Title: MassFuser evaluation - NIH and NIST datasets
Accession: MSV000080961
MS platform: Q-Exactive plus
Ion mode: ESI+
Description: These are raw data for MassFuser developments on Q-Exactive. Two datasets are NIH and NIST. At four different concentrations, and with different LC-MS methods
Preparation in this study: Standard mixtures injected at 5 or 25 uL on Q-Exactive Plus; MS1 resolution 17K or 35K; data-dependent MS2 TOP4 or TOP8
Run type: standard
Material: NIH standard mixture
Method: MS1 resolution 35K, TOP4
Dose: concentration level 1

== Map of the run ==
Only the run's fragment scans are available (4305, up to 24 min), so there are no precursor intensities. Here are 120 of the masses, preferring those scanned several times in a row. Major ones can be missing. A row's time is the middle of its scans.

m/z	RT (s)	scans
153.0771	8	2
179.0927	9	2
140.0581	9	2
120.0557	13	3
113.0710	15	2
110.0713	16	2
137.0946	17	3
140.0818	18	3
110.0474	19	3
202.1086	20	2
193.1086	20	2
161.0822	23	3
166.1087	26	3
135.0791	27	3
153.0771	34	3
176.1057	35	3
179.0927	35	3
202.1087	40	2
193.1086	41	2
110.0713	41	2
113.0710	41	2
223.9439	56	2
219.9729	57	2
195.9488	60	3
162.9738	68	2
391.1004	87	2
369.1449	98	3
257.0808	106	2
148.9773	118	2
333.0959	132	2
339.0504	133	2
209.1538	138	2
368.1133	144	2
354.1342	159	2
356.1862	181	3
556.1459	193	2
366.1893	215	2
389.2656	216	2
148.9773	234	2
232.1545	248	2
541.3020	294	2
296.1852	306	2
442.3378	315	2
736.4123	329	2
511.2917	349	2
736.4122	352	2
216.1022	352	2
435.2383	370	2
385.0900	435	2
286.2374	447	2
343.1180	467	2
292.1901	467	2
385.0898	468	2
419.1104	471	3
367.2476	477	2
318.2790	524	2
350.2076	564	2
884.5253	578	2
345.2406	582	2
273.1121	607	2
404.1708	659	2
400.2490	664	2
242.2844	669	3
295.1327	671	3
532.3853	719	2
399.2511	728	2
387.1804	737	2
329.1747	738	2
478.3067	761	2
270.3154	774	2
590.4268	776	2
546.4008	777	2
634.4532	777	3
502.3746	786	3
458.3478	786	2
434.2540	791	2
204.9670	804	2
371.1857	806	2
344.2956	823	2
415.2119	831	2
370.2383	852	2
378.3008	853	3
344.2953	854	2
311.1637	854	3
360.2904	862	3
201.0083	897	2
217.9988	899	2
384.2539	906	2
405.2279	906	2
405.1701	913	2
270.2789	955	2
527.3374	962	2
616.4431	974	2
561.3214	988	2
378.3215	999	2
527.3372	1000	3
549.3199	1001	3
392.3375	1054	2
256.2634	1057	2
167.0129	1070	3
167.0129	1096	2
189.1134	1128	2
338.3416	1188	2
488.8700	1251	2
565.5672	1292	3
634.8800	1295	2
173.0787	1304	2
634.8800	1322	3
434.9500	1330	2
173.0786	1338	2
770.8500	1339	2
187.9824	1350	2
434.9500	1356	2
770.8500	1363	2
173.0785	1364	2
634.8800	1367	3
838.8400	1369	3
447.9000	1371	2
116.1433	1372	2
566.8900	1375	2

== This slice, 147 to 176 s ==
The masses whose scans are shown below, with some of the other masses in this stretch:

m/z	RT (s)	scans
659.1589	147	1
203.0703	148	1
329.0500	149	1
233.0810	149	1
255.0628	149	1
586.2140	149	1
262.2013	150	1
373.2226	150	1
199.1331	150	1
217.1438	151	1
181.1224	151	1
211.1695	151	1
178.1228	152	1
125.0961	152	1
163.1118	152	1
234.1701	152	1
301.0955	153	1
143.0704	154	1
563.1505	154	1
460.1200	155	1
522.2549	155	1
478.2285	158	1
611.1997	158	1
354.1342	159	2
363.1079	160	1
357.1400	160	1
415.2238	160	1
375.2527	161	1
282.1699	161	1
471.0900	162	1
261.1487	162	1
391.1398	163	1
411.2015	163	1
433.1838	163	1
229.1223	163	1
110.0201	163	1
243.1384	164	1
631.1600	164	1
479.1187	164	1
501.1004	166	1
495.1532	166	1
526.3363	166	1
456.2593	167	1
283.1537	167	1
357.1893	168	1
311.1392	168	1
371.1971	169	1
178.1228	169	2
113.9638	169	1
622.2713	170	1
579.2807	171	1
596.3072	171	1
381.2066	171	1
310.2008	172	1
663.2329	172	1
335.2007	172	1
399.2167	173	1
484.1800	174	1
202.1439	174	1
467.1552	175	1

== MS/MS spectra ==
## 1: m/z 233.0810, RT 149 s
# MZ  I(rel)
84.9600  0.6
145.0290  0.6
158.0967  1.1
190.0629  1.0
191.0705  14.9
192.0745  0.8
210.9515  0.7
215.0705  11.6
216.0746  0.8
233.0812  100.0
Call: Fragment formulas: 215.0705 C13H11O3+, 191.0705 C11H11O3+. Ion C13H13O4+, likely [M+H]+ of C13H12O4; structure open. Confidence 0.99.
Possible structures for C13H12O4 [M+H]+ (probability): Cassiachromone, CC(=O)Cc1cc(O)cc2oc(C)cc(=O)c12 0.06; 7-hydroxy-2-methyl-6-(2-oxopropyl)chromen-4-one, CC(=O)Cc1cc2c(=O)cc(C)oc2cc1O 0.04; other 0.90

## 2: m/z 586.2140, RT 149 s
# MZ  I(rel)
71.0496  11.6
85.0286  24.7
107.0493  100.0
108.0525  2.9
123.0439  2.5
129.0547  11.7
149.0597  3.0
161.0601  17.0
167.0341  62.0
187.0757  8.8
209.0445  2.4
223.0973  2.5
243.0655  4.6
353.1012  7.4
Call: Assigned ions: 167.0341 C8H7O4+, 161.0601 C10H9O2+, 129.0547 C6H9O3+, 107.0493 C7H7O+, 85.0286 C4H5O2+, 71.0496 C4H7O+. Ion C26H36NO14+, likely [M+NH4]+ of C26H32O14; structure open. Confidence 0.99.

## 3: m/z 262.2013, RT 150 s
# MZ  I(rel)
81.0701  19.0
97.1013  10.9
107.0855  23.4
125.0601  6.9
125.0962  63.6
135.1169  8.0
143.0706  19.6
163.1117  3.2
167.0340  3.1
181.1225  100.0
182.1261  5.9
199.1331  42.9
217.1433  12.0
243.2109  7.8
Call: Assigned product ions: 199.1331 C11H19O3+, 181.1225 C11H17O2+, 125.0962 C8H13O+, 107.0855 C8H11+. Ion C13H28NO4+, likely [M+NH4]+ of C13H24O4; structure open. Confidence 0.98.
Possible structures for C13H24O4 [M+NH4]+ (probability): ethyl homononactate, CCOC(=O)C(C)C1CCC(CC(O)CC)O1 0.45; other 0.55

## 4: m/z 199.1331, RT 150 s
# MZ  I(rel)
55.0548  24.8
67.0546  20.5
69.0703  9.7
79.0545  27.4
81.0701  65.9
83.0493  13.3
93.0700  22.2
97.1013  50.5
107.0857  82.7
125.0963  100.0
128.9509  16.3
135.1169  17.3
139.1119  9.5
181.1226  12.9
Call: Assigned ions: 125.0963 C8H13O+, 107.0857 C8H11+, 97.1013 C7H13+, 81.0701 C6H9+, 79.0545 C6H7+, 55.0548 C4H7+. Ion formula C11H19O3+; adduct and structure open. Possibly formed in the source. Confidence 1.00.

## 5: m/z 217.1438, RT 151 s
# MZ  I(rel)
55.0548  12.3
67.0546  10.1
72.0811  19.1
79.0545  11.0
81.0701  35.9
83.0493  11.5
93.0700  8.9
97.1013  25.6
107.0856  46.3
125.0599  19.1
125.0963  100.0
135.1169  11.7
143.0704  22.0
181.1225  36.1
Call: Assigned ions: 181.1225 C11H17O2+, 125.0963 C8H13O+, 107.0856 C8H11+. Ion C11H21O4+, likely [M+H]+ of C11H20O4; structure open. Confidence 0.93. Class: Oxolanes.
Possible structures for C11H20O4 [M+H]+ (probability): CCC(O)CC1CCC(C(C)C(=O)O)O1 0.21; CC(O)C(C)C1CCC(C(C)C(=O)O)O1 (in silico) 0.09; 4,6-dihydroxy-3,5,7,8-tetramethyloxocan-2-one, CC1OC(=O)C(C)C(O)C(C)C(O)C1C 0.05; 4-hydroxy-7-[(2R)-2-hydroxybutyl]-3-methyloxepan-2-one, CCC(O)CC1CCC(O)C(C)C(=O)O1 0.03; other 0.62

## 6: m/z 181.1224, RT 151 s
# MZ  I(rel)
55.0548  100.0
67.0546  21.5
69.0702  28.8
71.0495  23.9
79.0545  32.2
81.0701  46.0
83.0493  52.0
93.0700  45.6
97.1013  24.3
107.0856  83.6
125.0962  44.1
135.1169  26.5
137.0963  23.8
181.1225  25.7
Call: Elutes with scan 5, and together they fit one molecule, C11H20O4, as [M+H]+ there and [M+H-2H2O]+ here. The ion is then C11H17O2+.

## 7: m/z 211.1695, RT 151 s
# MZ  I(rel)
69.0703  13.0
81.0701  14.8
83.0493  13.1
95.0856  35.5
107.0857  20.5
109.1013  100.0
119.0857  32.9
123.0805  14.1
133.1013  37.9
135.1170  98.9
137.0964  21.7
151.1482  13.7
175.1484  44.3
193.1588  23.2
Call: Peaks explained: 175.1484 C13H19+, 135.1170 C10H15+, 133.1013 C10H13+, 109.1013 C8H13+. Ion formula C13H23O2+; adduct and structure open. Confidence 1.00.

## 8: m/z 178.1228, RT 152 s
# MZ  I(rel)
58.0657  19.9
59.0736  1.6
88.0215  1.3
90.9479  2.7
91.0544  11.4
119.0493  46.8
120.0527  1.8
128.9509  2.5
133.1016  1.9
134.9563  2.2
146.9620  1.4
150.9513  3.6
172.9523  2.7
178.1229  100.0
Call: Fragment formulas: 119.0493 C8H7O+, 91.0544 C7H7+, 58.0657 C3H8N+. Ion formula C11H16NO+; adduct and structure open. Confidence 1.00.
Possible structures for C11H16NO [M]+ (probability): (3-formylphenyl)methyl-trimethylazanium, C[N+](C)(C)Cc1cccc(C=O)c1 0.34; (2-formylphenyl)methyl-trimethylazanium, C[N+](C)(C)Cc1ccccc1C=O 0.27; trimethyl(phenacyl)azanium, C[N+](C)(C)CC(=O)c1ccccc1 0.16; (4-formylphenyl)methyl-trimethylazanium, C[N+](C)(C)Cc1ccc(C=O)cc1 0.04; other 0.19

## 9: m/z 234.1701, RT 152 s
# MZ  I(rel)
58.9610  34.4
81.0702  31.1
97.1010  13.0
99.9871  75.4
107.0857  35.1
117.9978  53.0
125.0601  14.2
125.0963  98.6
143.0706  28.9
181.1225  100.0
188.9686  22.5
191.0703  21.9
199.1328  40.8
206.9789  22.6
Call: Appears at about the same time as scan 5, and the two masses fit one molecule, C11H20O4, as [M+H]+ there and [M+NH4]+ here. Fragment formulas: 199.1328 C11H19O3+, 181.1225 C11H17O2+, 125.0963 C8H13O+. Tentatively CCC(O)CC1CCC(C(C)C(=O)O)O1 or a related isomer (C11H20O4, [M+NH4]+). Confidence 0.54.
Possible structures for C11H20O4 [M+NH4]+ (probability): CCC(O)CC1CCC(C(C)C(=O)O)O1 0.38; 4-hydroxy-6-[(2R)-2-hydroxybutyl]-3,5-dimethyloxan-2-one, CCC(O)CC1OC(=O)C(C)C(O)C1C 0.12; 4-hydroxy-7-[(2R)-2-hydroxybutyl]-3-methyloxepan-2-one, CCC(O)CC1CCC(O)C(C)C(=O)O1 0.04; other 0.46

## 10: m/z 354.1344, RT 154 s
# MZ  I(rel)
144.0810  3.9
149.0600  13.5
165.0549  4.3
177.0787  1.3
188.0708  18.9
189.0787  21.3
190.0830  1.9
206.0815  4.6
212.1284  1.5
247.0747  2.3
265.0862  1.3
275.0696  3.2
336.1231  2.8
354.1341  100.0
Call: Fragment formulas: 206.0815 C11H12NO3+, 188.0708 C11H10NO2+, 149.0600 C9H9O2+. Protopine, C20H19NO5, [M+H]+, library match (level 2). SMILES CN1CCc2cc3c(cc2C(=O)Cc2ccc4c(c2C1)OCO4)OCO3 The spectrum does not separate it from 3-methyl-8,10,20,22-tetraoxa-3-azapentacyclo[15.7.0.0,.0,.0,]tetracosa-1(17),5,7(11),12,18,23-hexaen-14-one (CN1Cc2cc3c(cc2CCC(=O)c2cc4c(cc2C1)OCO4)OCO3). Class: Alkaloids and derivatives > Protopine alkaloids.

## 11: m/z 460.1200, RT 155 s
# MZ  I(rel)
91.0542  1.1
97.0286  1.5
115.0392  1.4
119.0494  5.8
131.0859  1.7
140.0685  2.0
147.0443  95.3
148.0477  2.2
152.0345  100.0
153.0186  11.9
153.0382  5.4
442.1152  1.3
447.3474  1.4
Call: Formula candidates: C17H22N3O12+ 0.89. If right, neutral C17H21N3O12, [M+H]+. If C17H22N3O12+: fragments: 153.0186 C7H5O4+, 152.0345 C7H6NO3+, 147.0443 C9H7O2+, 119.0494 C8H7O+.

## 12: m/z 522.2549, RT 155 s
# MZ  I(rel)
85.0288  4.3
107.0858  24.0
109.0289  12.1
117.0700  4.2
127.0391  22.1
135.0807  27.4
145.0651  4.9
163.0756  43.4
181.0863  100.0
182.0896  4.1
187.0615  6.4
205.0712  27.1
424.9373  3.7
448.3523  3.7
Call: Assigned product ions: 205.0712 C8H13O6+, 181.0863 C10H13O3+, 163.0756 C10H11O2+, 135.0807 C9H11O+, 127.0391 C6H7O3+, 107.0858 C8H11+. Ion C23H40NO12+, likely [M+NH4]+ of C23H36O12; structure open. Confidence 0.98.

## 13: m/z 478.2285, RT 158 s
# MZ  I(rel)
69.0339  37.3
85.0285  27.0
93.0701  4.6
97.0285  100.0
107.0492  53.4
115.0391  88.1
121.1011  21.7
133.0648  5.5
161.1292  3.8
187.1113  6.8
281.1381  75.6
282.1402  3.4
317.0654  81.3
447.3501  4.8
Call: Fragment formulas: 281.1381 C15H21O5+, 115.0391 C5H7O3+, 97.0285 C5H5O2+. Ion C21H36NO11+, likely [M+NH4]+ of C21H32O11; structure open. Confidence 0.97.

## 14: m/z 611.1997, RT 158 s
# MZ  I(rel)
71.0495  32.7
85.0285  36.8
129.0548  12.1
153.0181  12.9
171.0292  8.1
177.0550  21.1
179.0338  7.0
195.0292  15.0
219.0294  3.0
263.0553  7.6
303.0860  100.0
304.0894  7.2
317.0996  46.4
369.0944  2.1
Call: Fragment formulas: 303.0860 C16H15O6+, 85.0285 C4H5O2+. Neohesperidin, COc1ccc(C2CC(=O)c3c(O)cc(OC4OC(CO)C(O)C(O)C4OC4OC(C)C(O)C(O)C4O)cc3O2)cc1O or a close isomer (C28H34O15, [M+H]+). Confidence 0.94. Class: Flavonoids.

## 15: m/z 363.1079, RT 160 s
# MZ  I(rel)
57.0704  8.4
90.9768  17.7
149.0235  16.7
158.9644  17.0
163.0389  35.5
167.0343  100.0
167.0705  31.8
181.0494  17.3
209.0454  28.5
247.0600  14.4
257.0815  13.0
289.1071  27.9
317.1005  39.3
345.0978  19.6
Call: Fragments: 167.0705 C9H11O3+, 167.0343 C8H7O4+, 163.0389 C9H7O3+. Ion C18H19O8+, likely [M+H]+ of C18H18O8; structure open. Confidence 0.98. Class: Flavonoids.
Possible structures for C18H18O8 [M+H]+ (probability): COc1cc(O)c2c(c1)OC(c1cc(OC)c(O)c(OC)c1)C(O)C2=O (in silico) 0.07; COc1cc(OC)c2c(c1)OC(c1cc(O)c(O)c(OC)c1)C(O)C2=O 0.04; other 0.89

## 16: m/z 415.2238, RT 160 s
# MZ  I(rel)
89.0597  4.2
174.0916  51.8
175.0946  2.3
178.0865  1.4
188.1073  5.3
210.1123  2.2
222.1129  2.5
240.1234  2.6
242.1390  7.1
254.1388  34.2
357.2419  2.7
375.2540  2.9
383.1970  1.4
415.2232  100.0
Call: Assigned ions: 254.1388 C13H20NO4+, 242.1390 C12H20NO4+, 240.1234 C12H18NO4+, 222.1129 C12H16NO3+, 188.1073 C12H14NO+, 174.0916 C11H12NO+. Level 3: C23H30N2O5 | [M+H]+ | Methyle reserpate or isomer | C1(OC)C(O)CC2CN3CCc4c([nH]c5cc(OC)ccc45)C3CC2C1C(=O)OC. (Yohimbine alkaloids)

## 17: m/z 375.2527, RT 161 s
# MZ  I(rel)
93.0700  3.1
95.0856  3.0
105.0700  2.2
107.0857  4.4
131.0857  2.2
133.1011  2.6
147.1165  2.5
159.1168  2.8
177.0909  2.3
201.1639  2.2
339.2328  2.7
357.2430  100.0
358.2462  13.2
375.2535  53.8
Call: Assigned product ions: 357.2430 C23H33O3+, 107.0857 C8H11+. Ion formula C23H35O4+; adduct and structure open. Confidence 1.00. Class: Steroids and steroid derivatives.

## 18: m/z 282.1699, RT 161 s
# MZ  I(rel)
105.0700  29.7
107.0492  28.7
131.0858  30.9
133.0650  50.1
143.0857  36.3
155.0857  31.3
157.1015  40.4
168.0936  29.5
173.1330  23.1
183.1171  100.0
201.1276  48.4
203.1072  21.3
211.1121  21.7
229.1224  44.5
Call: Peaks explained: 201.1276 C14H17O+, 183.1171 C14H15+, 133.0650 C9H9O+. Ion C15H24NO4+, likely [M+NH4]+ of C15H20O4; structure open. Confidence 0.99.

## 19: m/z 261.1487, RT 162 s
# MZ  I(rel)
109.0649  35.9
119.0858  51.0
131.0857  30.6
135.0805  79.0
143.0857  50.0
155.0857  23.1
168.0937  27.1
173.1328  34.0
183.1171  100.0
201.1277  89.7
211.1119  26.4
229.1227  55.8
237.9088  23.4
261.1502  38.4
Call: Ion formula C16H21O3+; adduct and structure open. Confidence 1.00. Class: Prenol lipids.

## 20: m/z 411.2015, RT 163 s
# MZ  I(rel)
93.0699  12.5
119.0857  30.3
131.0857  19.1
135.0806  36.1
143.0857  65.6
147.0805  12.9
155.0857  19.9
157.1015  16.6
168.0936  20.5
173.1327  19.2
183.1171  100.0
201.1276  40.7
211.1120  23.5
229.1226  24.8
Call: Fragments: 183.1171 C14H15+, 143.0857 C11H11+. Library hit: C=CC1(C)CC(OC(=O)C(=C)C(O)CO)C(C(=C)C(=O)OC)C(O)C1C(=C)CO; C21H30O8; [M+H]+. Belongs to Prenol lipids.

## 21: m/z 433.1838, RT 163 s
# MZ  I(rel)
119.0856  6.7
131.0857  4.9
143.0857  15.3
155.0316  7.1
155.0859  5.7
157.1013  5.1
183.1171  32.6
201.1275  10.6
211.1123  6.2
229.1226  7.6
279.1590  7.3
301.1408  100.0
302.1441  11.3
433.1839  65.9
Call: Appears at about the same time as scan 20, and together they fit one molecule, C21H30O8, as [M+H]+ there and [M+Na]+ here. That would make the ion C21H30NaO8+.

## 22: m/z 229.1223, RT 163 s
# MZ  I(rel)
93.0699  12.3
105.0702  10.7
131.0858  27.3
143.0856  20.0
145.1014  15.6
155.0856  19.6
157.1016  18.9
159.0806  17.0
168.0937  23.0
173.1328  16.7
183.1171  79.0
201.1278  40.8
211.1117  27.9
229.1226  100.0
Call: Elutes with scan 18, and together they fit one molecule, C15H20O4, as [M+NH4]+ there and [M+H-2H2O]+ here. So this ion is probably C15H17O2+.

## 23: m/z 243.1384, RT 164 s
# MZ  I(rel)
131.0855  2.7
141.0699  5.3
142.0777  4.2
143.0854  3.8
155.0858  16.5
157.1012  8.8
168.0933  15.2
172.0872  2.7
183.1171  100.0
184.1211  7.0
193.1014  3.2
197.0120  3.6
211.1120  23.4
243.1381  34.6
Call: Assigned product ions: 211.1120 C15H15O+, 183.1171 C14H15+, 157.1012 C12H13+, 155.0858 C12H11+. Ion formula C16H19O2+; adduct and structure open. Confidence 1.00.

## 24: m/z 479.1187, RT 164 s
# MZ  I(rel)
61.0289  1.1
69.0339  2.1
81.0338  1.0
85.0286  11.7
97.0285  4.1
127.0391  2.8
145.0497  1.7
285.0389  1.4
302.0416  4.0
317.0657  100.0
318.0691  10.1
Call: Assigned ions: 317.0657 C16H13O7+, 85.0286 C4H5O2+. [M+H]+ of Isorhamnetin-3-O-glucoside (C22H22O12); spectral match. COc1cc(-c2oc3cc(O)cc(O)c3c(=O)c2OC2OC(CO)C(O)C(O)C2O)ccc1O Regioisomers cannot be ruled out by MS2.

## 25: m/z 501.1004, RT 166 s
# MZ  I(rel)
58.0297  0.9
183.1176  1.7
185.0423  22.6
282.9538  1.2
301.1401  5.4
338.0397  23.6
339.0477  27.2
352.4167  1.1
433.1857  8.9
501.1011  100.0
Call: Elutes with scan 24, and together they fit one molecule, C22H22O12, as [M+H]+ there and [M+Na]+ here. Peaks explained: 339.0477 C16H12NaO7+, 185.0423 C6H10NaO5+, 183.1176 C14H15+. Tentatively Isorhamnetin-3-O-glucoside, COc1cc(-c2oc3cc(O)cc(O)c3c(=O)c2OC2OC(CO)C(O)C(O)C2O)ccc1O or a related isomer (C22H22O12, [M+Na]+). Confidence 0.63. Class: Flavonoids.

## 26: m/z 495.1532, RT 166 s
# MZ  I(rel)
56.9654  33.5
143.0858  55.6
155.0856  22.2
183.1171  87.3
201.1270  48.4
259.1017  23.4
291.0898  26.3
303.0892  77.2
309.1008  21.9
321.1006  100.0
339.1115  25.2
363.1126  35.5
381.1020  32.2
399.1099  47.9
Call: Likely calcium adduct ion: CaC17H32N4O8Cl+. Confidence 0.55.

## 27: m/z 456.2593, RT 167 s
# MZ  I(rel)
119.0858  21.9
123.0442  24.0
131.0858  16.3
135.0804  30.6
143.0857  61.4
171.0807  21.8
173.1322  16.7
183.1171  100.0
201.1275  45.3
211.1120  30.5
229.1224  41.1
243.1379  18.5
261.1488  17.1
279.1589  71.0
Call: Fragment formulas: 279.1589 C16H23O4+, 183.1171 C14H15+, 143.0857 C11H11+. Ion C23H38NO8+, likely [M+NH4]+ of C23H34O8; structure open. Confidence 0.99. Class: Prenol lipids.

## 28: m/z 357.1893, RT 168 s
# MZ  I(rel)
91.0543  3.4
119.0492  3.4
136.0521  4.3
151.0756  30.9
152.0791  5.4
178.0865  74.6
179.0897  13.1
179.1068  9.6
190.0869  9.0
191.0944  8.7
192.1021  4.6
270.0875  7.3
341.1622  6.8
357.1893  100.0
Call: Ion formula C21H26NO4+; adduct and structure open. Confidence 0.94. Class: Protoberberine alkaloids and derivatives. What was isolated is the M+1 isotope of that ion.

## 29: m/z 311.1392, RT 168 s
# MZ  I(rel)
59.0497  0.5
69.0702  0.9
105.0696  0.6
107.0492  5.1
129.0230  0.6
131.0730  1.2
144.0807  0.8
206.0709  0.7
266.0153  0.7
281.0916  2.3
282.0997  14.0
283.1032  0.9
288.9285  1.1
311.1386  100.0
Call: Assigned ions: 281.0916 C16H13N2O3+, 107.0492 C7H7O+, 69.0702 C5H9+. Ion C18H19N2O3+, likely [M+H]+ of C18H18N2O3; structure open. Confidence 0.87.
Possible structures for C18H18N2O3 [M+H]+ (probability): 2-(3,4-diethoxyphenyl)-5-pyridin-4-yl-1,3-oxazole, CCOc1ccc(-c2ncc(-c3ccncc3)o2)cc1OCC 0.04; 2-(4-ethoxy-3-nitrophenyl)-6-ethylindolizine, CCOc1ccc(-c2cc3ccc(CC)cn3c2)cc1[N+](=O)[O-] 0.04; 5-(3,4-diethoxyphenyl)-3-pyridin-4-yl-1,2-oxazole, CCOc1ccc(-c2cc(-c3ccncc3)no2)cc1OCC 0.04; other 0.88

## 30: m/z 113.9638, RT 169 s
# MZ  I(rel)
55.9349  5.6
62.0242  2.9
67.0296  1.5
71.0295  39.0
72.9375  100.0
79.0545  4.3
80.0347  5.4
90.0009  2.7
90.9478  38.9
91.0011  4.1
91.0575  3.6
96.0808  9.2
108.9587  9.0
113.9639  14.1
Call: Likely iron adduct ion: FeC2H4NO+. Confidence 0.97.

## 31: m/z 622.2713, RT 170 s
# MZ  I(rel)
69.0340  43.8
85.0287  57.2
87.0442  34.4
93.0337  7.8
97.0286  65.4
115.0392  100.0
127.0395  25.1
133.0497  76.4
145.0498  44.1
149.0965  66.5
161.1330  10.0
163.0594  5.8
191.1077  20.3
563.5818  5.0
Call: Assigned ions: 149.0965 C10H13O+, 133.0497 C5H9O4+, 115.0392 C5H7O3+. Ion C27H44NO15+, likely [M+NH4]+ of C27H40O15; structure open. Confidence 0.99.

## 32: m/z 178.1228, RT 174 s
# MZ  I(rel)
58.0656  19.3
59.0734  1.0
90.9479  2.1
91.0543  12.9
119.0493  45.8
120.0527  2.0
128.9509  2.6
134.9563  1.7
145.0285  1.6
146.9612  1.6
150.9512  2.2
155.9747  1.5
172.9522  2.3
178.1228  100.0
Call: Fragments: 119.0493 C8H7O+, 58.0656 C3H8N+. Ion formula C11H16NO+; adduct and structure open. Confidence 1.00.
Possible structures for C11H16NO [M]+ (probability): (3-formylphenyl)methyl-trimethylazanium, C[N+](C)(C)Cc1cccc(C=O)c1 0.34; (2-formylphenyl)methyl-trimethylazanium, C[N+](C)(C)Cc1ccccc1C=O 0.27; trimethyl(phenacyl)azanium, C[N+](C)(C)CC(=O)c1ccccc1 0.16; (4-formylphenyl)methyl-trimethylazanium, C[N+](C)(C)Cc1ccc(C=O)cc1 0.04; other 0.19

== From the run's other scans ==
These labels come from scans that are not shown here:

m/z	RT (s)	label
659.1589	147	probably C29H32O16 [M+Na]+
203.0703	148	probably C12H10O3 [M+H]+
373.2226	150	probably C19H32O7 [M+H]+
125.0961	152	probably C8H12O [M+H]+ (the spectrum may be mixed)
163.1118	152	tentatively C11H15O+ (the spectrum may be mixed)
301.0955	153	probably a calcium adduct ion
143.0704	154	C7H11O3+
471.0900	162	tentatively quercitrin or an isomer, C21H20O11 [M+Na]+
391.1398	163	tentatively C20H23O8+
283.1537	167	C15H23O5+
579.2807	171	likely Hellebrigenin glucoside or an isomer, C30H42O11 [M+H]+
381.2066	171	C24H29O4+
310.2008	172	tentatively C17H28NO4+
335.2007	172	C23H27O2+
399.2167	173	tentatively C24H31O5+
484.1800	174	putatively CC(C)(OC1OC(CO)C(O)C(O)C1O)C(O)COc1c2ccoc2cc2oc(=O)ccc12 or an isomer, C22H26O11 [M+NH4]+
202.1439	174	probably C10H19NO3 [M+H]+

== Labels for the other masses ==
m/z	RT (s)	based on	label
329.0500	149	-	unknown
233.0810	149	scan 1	probably C13H12O4 [M+H]+
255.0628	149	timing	probably [M+Na]+ of the molecule that gives 233.0810 (C13H12O4)
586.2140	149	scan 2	probably C26H32O14 [M+NH4]+
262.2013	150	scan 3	probably C13H24O4 [M+NH4]+
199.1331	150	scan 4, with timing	probably [M+H-H2O]+ of the molecule that gives 234.1701 (tentatively CCC(O)CC1CCC(C(C)C(=O)O)O1 or an isomer)
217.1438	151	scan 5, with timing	probably [M+H]+ of the molecule that gives 234.1701 (tentatively CCC(O)CC1CCC(C(C)C(=O)O)O1 or an isomer)
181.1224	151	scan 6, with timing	probably [M+H-2H2O]+ of the molecule that gives 234.1701 (tentatively CCC(O)CC1CCC(C(C)C(=O)O)O1 or an isomer)
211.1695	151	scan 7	C13H23O2+
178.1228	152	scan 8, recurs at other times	C11H16NO+ (perhaps background, or a peak's tail)
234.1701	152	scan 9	tentatively CCC(O)CC1CCC(C(C)C(=O)O)O1 or an isomer, C11H20O4 [M+NH4]+
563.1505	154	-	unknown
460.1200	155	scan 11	unknown
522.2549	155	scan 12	probably C23H36O12 [M+NH4]+
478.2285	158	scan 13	probably C21H32O11 [M+NH4]+
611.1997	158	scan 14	Neohesperidin or an isomer, C28H34O15 [M+H]+
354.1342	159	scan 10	putatively Protopine or an isomer, C20H19NO5 [M+H]+
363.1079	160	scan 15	probably C18H18O8 [M+H]+
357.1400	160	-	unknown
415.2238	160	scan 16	tentatively Methyle reserpate or an isomer, C23H30N2O5 [M+H]+
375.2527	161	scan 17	C23H35O4+
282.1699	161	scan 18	probably C15H20O4 [M+NH4]+
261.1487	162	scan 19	C16H21O3+
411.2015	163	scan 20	putatively C=CC1(C)CC(OC(=O)C(=C)C(O)CO)C(C(=C)C(=O)OC)C(O)C1C(=C)CO, C21H30O8 [M+H]+
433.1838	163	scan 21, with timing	probably [M+Na]+ of the molecule that gives 411.2015 (C21H30O8)
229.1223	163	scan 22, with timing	probably [M+H-2H2O]+ of the molecule that gives 282.1699 (C15H20O4)
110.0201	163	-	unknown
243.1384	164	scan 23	C16H19O2+
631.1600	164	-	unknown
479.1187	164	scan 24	putatively Isorhamnetin-3-O-glucoside or an isomer, C22H22O12 [M+H]+
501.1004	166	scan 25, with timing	probably [M+Na]+ of the molecule that gives 479.1187 (putatively Isorhamnetin-3-O-glucoside or an isomer)
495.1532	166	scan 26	probably a calcium adduct ion
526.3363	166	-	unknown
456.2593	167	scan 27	probably C23H34O8 [M+NH4]+
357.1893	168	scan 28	perhaps an isotope peak of C21H26NO4+
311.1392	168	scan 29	probably C18H18N2O3 [M+H]+
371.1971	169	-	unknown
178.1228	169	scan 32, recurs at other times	C11H16NO+ (perhaps background, or a peak's tail)
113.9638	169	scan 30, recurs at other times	probably an iron adduct ion (perhaps background, or a peak's tail)
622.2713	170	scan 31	probably C27H40O15 [M+NH4]+
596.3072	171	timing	probably [M+NH4]+ of the molecule that gives 579.2807 (likely Hellebrigenin glucoside or an isomer)
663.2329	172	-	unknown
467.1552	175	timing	probably [M+H]+ of the molecule that gives 484.1800 (C22H26O11)

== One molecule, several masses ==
- At 149 s, 2 masses probably come from one molecule, C13H12O4: 233.0810 [M+H]+ and 255.0628 [M+Na]+.
- At 152 s, 4 masses probably come from one molecule, tentatively CCC(O)CC1CCC(C(C)C(=O)O)O1 or an isomer (C11H20O4): 234.1701 [M+NH4]+, 217.1438 [M+H]+, 199.1331 [M+H-H2O]+ and 181.1224 [M+H-2H2O]+.
- At 161 s, 2 masses probably come from one molecule, C15H20O4: 282.1699 [M+NH4]+ and 229.1223 [M+H-2H2O]+.
- At 163 s, 2 masses probably come from one molecule, putatively C=CC1(C)CC(OC(=O)C(=C)C(O)CO)C(C(=C)C(=O)OC)C(O)C1C(=C)CO (C21H30O8): 411.2015 [M+H]+ and 433.1838 [M+Na]+.
- At 164 s, 2 masses probably come from one molecule, putatively Isorhamnetin-3-O-glucoside or an isomer (C22H22O12): 479.1187 [M+H]+ and 501.1004 [M+Na]+.
- At 171 s, 2 masses probably come from one molecule, likely Hellebrigenin glucoside or an isomer (C30H42O11): 579.2807 [M+H]+ and 596.3072 [M+NH4]+.
- At 174 s, 2 masses probably come from one molecule, putatively CC(C)(OC1OC(CO)C(O)C(O)C1O)C(O)COc1c2ccoc2cc2oc(=O)ccc12 or an isomer (C22H26O11): 484.1800 [M+NH4]+ and 467.1552 [M+H]+.